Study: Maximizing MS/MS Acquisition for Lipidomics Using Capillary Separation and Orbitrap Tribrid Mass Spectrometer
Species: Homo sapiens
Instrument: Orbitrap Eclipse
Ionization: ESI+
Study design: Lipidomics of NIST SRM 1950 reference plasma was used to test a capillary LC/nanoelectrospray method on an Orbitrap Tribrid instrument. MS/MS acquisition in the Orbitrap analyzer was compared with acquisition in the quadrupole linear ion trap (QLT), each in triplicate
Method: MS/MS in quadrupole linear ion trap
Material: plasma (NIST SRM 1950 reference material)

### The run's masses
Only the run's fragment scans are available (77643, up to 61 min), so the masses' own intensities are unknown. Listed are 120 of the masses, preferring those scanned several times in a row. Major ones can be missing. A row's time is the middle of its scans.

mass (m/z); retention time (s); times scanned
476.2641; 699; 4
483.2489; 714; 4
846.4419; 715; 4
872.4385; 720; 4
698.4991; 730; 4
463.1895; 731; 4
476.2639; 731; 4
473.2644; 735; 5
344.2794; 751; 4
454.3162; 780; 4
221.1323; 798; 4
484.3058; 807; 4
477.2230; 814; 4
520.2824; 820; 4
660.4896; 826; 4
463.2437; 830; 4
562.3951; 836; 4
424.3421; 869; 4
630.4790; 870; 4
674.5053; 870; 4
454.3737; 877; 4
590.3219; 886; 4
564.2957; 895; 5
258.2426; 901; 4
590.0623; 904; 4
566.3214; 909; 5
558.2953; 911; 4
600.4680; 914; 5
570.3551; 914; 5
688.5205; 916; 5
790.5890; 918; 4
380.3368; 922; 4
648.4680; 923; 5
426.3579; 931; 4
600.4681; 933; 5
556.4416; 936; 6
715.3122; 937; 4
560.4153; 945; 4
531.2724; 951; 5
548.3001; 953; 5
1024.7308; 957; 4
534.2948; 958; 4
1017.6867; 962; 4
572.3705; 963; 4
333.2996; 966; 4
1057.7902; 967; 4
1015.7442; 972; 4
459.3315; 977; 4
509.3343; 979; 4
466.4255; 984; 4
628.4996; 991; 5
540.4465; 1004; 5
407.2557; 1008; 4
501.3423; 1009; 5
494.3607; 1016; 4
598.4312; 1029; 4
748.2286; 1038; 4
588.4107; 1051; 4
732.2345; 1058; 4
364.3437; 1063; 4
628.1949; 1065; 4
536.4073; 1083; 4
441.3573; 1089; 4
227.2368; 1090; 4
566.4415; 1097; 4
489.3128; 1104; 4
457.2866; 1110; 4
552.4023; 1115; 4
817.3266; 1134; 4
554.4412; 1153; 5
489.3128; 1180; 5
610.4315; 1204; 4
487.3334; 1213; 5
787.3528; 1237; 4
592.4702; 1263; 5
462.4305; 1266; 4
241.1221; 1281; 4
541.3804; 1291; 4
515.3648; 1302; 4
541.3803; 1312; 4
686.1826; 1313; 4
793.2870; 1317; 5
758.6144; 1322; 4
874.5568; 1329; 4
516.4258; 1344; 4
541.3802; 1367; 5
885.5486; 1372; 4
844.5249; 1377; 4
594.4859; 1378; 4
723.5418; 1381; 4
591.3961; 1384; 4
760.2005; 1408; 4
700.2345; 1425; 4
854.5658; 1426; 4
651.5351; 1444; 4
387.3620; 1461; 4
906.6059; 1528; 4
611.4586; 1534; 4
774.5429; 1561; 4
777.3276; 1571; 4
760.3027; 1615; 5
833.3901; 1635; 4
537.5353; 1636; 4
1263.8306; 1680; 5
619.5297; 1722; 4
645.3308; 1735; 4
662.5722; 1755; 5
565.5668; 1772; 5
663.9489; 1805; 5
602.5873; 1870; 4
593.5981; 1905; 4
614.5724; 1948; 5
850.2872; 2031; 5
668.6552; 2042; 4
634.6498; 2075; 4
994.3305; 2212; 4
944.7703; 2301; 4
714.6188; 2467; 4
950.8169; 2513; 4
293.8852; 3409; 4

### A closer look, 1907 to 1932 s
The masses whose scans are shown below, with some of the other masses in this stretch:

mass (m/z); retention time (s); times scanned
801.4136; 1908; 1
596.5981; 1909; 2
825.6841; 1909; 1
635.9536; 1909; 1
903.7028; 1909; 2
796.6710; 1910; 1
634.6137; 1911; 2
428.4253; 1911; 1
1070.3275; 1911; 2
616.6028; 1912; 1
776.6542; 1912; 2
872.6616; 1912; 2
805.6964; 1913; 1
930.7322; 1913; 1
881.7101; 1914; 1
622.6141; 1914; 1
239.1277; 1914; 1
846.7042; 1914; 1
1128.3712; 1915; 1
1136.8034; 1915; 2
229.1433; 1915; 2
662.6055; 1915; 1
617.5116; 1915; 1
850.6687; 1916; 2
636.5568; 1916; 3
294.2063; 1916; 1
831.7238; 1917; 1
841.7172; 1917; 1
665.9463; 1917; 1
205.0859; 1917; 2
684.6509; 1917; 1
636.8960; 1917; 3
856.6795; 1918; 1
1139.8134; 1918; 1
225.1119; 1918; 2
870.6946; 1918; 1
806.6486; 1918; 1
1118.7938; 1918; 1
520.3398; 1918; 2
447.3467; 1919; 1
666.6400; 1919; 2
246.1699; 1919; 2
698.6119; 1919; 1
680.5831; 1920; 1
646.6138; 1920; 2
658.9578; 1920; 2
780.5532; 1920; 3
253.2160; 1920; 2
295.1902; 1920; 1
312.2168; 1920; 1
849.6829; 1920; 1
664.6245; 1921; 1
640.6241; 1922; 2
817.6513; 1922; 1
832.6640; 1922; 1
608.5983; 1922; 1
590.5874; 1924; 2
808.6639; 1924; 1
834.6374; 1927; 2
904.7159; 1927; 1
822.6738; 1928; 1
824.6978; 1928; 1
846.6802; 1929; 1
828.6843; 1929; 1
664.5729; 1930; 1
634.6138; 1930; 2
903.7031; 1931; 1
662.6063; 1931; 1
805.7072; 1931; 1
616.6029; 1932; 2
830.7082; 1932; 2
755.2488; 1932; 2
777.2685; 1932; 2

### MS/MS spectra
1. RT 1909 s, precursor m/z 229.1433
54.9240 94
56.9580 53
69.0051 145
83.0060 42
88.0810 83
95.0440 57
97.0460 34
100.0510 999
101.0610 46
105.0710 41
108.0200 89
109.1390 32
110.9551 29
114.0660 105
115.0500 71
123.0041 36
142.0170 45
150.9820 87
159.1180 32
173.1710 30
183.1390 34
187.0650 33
Ion formula probably C12H21O4+. (p = 0.59)

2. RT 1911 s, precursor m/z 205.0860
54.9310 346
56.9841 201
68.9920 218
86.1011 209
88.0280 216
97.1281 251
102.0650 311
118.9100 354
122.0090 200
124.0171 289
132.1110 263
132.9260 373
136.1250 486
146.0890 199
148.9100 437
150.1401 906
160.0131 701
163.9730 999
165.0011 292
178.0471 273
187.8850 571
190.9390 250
Ion formula probably C12H13O3+. Some main peaks are unassigned, so the spectrum may be mixed.

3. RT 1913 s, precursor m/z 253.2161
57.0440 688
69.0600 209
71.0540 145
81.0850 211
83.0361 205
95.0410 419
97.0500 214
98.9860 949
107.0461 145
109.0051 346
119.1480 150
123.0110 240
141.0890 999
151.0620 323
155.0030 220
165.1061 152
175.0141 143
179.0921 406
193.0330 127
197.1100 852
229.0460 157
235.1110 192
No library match. Formula: undetermined.

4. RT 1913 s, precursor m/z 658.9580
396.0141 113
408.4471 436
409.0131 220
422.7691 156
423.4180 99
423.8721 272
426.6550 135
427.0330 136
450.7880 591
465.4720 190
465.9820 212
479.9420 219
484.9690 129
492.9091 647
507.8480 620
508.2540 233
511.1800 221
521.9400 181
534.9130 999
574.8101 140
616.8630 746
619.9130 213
Reads as inorganic or metal-containing ion. (p = 0.65)

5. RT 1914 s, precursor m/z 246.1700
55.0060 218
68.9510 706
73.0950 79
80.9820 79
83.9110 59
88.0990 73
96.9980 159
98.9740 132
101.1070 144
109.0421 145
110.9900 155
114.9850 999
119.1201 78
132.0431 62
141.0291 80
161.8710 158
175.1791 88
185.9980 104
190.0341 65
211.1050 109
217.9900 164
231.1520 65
Ion formula probably C12H24NO4+. Some main peaks are unassigned, so the spectrum may be mixed.

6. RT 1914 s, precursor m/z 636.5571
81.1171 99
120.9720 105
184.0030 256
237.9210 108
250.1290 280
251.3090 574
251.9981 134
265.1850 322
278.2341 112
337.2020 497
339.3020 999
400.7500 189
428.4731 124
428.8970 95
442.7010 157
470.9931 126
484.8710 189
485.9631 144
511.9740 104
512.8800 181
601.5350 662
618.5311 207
Ion formula probably C39H74NO5+. This scan alone may not settle the call. Some main peaks are unassigned, so the spectrum may be mixed.

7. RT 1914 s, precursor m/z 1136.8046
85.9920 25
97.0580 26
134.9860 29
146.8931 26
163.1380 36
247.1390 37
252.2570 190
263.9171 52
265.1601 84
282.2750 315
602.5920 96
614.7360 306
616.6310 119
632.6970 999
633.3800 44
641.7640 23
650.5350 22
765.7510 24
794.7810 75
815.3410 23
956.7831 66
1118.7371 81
The ion is C60H114NO18+. This scan alone may not settle the call.

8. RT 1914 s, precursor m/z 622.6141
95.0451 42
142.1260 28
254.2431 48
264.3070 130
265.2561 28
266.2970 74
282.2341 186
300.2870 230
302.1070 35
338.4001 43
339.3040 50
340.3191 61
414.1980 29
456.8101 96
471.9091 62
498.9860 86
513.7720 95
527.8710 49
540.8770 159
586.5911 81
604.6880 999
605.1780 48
Ion formula probably C40H80NO3+. Another ion of the same compound would help confirm this.

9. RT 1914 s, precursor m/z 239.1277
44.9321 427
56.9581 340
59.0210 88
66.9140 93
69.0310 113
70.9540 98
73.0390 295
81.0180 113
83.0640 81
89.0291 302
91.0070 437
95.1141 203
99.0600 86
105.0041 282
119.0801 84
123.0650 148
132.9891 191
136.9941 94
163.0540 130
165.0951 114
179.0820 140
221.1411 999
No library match. Formula: undetermined.

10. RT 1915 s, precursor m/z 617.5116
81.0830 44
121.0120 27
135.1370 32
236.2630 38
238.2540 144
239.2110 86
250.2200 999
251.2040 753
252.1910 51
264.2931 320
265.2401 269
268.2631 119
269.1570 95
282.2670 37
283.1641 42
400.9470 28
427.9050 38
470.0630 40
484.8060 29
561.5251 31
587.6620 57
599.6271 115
Ion formula probably C37H70NaO5+. Another ion of the same compound would help confirm this. Some main peaks are unassigned, so the spectrum may be mixed.

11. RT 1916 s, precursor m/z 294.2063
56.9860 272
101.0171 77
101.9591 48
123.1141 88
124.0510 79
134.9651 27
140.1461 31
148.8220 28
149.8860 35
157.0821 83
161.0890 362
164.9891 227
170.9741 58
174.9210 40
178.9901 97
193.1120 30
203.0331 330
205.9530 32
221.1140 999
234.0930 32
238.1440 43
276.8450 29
Ion formula probably C17H28NO3+. Some main peaks are unassigned, so the spectrum may be mixed.

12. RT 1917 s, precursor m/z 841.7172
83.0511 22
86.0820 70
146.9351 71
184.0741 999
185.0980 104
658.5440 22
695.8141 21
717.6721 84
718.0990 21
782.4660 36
Lipid: SM 44:2;O2 (C49H97N2O6P, [M+H]+).

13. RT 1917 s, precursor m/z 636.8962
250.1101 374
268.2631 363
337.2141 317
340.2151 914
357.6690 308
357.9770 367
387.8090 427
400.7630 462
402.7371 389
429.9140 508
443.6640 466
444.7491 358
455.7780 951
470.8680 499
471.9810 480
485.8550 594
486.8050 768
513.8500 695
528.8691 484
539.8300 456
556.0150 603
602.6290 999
Reads as inorganic or metal-containing ion. (p = 0.65)

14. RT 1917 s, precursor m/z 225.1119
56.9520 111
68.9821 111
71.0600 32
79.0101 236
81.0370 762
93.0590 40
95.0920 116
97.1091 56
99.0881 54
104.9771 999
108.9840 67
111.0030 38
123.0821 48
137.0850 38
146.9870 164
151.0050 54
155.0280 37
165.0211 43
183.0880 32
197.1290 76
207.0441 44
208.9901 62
The ion is C12H17O4+. This scan alone may not settle the call.

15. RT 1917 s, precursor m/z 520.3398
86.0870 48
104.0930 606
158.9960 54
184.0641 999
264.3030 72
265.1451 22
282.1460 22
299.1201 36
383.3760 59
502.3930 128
The ion is C26H51NO7P+. This scan alone may not settle the call. (p = 0.90)

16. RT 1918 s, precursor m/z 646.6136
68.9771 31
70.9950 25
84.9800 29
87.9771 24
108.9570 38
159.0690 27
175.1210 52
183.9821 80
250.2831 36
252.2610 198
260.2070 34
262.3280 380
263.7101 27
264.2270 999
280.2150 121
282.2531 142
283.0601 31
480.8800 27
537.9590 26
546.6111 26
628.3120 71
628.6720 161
Ion formula probably C42H80NO3+. This scan alone may not settle the call. Some main peaks are unassigned, so the spectrum may be mixed.

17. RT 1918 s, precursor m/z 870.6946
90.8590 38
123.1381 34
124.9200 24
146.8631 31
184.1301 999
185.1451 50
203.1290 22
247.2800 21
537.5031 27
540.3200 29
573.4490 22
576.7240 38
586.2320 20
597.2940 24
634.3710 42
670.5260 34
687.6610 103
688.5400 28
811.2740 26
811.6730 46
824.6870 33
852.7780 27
Ion formula probably C50H97NO8P+. Some main peaks are unassigned, so the spectrum may be mixed.

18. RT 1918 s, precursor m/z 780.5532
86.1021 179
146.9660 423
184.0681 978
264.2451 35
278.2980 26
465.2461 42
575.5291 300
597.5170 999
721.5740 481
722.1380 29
The ion is C44H79NO8P+. Some main peaks are unassigned, so the spectrum may be mixed.

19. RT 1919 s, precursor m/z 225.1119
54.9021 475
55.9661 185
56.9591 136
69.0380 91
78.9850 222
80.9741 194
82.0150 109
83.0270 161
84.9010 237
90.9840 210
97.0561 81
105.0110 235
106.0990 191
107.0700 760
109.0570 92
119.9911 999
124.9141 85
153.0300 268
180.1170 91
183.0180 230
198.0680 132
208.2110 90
The ion is C12H17O4+. This scan alone may not settle the call. Some main peaks are unassigned, so the spectrum may be mixed.

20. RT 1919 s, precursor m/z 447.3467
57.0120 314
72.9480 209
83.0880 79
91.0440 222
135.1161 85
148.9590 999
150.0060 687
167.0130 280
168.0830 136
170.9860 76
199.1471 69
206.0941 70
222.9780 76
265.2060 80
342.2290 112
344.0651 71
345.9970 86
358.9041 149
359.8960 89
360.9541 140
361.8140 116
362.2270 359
Ion formula probably C28H47O4+. Some main peaks are unassigned, so the spectrum may be mixed.

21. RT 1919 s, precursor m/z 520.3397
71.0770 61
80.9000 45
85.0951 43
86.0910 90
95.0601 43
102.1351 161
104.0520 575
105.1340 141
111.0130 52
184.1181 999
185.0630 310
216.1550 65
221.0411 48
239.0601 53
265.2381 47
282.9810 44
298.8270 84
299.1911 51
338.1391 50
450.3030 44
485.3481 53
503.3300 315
The ion is C26H51NO7P+. This scan alone may not settle the call. Some main peaks are unassigned, so the spectrum may be mixed.

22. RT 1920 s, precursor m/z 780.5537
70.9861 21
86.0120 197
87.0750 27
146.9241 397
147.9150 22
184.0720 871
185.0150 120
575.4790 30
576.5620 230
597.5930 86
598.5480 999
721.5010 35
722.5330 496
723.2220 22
[M+H]+ of PC 36:5, C44H78NO8P (rule-based lipid annotation).
Annotated peaks: 184.0720 = C5H15NO4P+; 597.5930 = C42H77O+

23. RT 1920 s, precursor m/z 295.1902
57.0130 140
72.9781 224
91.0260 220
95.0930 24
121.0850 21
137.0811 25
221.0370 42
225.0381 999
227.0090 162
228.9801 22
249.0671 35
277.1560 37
Reads as siloxane background ion. This scan alone may not settle the call. (p = 0.93)

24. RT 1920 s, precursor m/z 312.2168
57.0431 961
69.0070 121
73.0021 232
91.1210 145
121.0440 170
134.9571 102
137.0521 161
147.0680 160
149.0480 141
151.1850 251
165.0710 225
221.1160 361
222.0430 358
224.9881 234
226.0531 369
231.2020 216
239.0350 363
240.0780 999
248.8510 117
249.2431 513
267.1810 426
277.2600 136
Ion formula probably C17H30NO4+. Some main peaks are unassigned, so the spectrum may be mixed.

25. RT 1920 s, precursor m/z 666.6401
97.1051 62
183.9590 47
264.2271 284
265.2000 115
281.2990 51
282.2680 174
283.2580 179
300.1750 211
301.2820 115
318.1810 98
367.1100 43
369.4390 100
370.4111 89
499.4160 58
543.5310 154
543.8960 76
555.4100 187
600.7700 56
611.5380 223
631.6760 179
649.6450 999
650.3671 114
Ion formula probably C42H84NO4+. Some main peaks are unassigned, so the spectrum may be mixed.

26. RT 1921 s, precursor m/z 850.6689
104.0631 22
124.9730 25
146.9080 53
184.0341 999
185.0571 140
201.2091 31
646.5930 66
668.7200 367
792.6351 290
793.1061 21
The ion is C50H93NO7P+. This scan alone may not settle the call. Some main peaks are unassigned, so the spectrum may be mixed.

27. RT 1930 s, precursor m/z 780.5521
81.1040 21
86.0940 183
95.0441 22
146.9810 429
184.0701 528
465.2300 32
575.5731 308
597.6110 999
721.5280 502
Ion formula probably C44H79NO8P+. This scan alone may not settle the call.

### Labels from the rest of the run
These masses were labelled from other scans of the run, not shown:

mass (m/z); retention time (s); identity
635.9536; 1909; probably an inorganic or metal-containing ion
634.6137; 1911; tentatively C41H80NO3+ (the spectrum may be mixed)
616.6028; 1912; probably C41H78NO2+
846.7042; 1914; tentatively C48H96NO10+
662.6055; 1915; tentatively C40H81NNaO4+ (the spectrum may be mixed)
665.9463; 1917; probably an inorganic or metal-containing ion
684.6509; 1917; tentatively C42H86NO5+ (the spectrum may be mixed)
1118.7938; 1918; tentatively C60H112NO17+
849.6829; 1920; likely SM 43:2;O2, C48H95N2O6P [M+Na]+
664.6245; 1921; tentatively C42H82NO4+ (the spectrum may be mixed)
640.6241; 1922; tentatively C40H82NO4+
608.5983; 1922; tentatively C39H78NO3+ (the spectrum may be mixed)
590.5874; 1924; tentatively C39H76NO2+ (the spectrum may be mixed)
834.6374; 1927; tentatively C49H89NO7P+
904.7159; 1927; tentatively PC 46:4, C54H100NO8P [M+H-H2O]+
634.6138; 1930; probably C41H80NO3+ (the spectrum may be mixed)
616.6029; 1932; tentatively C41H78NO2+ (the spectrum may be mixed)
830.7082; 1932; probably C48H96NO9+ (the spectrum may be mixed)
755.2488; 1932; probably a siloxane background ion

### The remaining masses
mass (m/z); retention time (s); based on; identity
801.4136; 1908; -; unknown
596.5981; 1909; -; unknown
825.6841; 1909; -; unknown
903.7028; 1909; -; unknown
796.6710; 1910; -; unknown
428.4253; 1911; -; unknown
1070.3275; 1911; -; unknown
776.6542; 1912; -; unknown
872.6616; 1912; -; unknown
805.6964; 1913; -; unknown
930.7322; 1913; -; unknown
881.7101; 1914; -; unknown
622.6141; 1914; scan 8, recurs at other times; tentatively C40H80NO3+ (perhaps background, or a peak's tail)
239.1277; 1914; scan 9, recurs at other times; unknown (perhaps background, or a peak's tail)
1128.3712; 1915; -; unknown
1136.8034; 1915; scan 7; probably C60H114NO18+
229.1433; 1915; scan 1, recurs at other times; tentatively C12H21O4+ (perhaps background, or a peak's tail)
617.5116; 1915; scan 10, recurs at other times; tentatively C37H70NaO5+ (the spectrum may be mixed) (perhaps background, or a peak's tail)
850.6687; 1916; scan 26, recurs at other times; probably C50H93NO7P+ (the spectrum may be mixed) (perhaps background, or a peak's tail)
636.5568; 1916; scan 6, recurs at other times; tentatively C39H74NO5+ (the spectrum may be mixed) (perhaps background, or a peak's tail)
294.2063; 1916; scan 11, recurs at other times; tentatively C17H28NO3+ (the spectrum may be mixed) (perhaps background, or a peak's tail)
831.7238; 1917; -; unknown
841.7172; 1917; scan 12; SM 44:2;O2, C49H97N2O6P [M+H]+
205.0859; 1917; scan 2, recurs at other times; tentatively C12H13O3+ (the spectrum may be mixed) (perhaps background, or a peak's tail)
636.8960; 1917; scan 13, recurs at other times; probably an inorganic or metal-containing ion (perhaps background, or a peak's tail)
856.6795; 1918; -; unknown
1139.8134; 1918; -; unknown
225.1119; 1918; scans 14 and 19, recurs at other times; probably C12H17O4+ (perhaps background, or a peak's tail)
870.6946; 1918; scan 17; tentatively C50H97NO8P+ (the spectrum may be mixed)
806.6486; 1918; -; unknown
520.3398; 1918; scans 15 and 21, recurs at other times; probably C26H51NO7P+ (perhaps background, or a peak's tail)
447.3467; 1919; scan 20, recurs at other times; tentatively C28H47O4+ (the spectrum may be mixed) (perhaps background, or a peak's tail)
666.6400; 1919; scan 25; tentatively C42H84NO4+ (the spectrum may be mixed)
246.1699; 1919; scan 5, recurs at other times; tentatively C12H24NO4+ (the spectrum may be mixed) (perhaps background, or a peak's tail)
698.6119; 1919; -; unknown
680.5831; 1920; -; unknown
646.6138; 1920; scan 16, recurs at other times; tentatively C42H80NO3+ (the spectrum may be mixed) (perhaps background, or a peak's tail)
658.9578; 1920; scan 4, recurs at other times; probably an inorganic or metal-containing ion (perhaps background, or a peak's tail)
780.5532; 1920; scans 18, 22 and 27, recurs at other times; PC 36:5, C44H78NO8P [M+H]+ (perhaps background, or a peak's tail)
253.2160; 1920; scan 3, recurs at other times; unknown (perhaps background, or a peak's tail)
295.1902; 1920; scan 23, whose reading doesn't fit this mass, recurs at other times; unknown (perhaps background, or a peak's tail)
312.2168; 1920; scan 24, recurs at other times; tentatively C17H30NO4+ (the spectrum may be mixed) (perhaps background, or a peak's tail)
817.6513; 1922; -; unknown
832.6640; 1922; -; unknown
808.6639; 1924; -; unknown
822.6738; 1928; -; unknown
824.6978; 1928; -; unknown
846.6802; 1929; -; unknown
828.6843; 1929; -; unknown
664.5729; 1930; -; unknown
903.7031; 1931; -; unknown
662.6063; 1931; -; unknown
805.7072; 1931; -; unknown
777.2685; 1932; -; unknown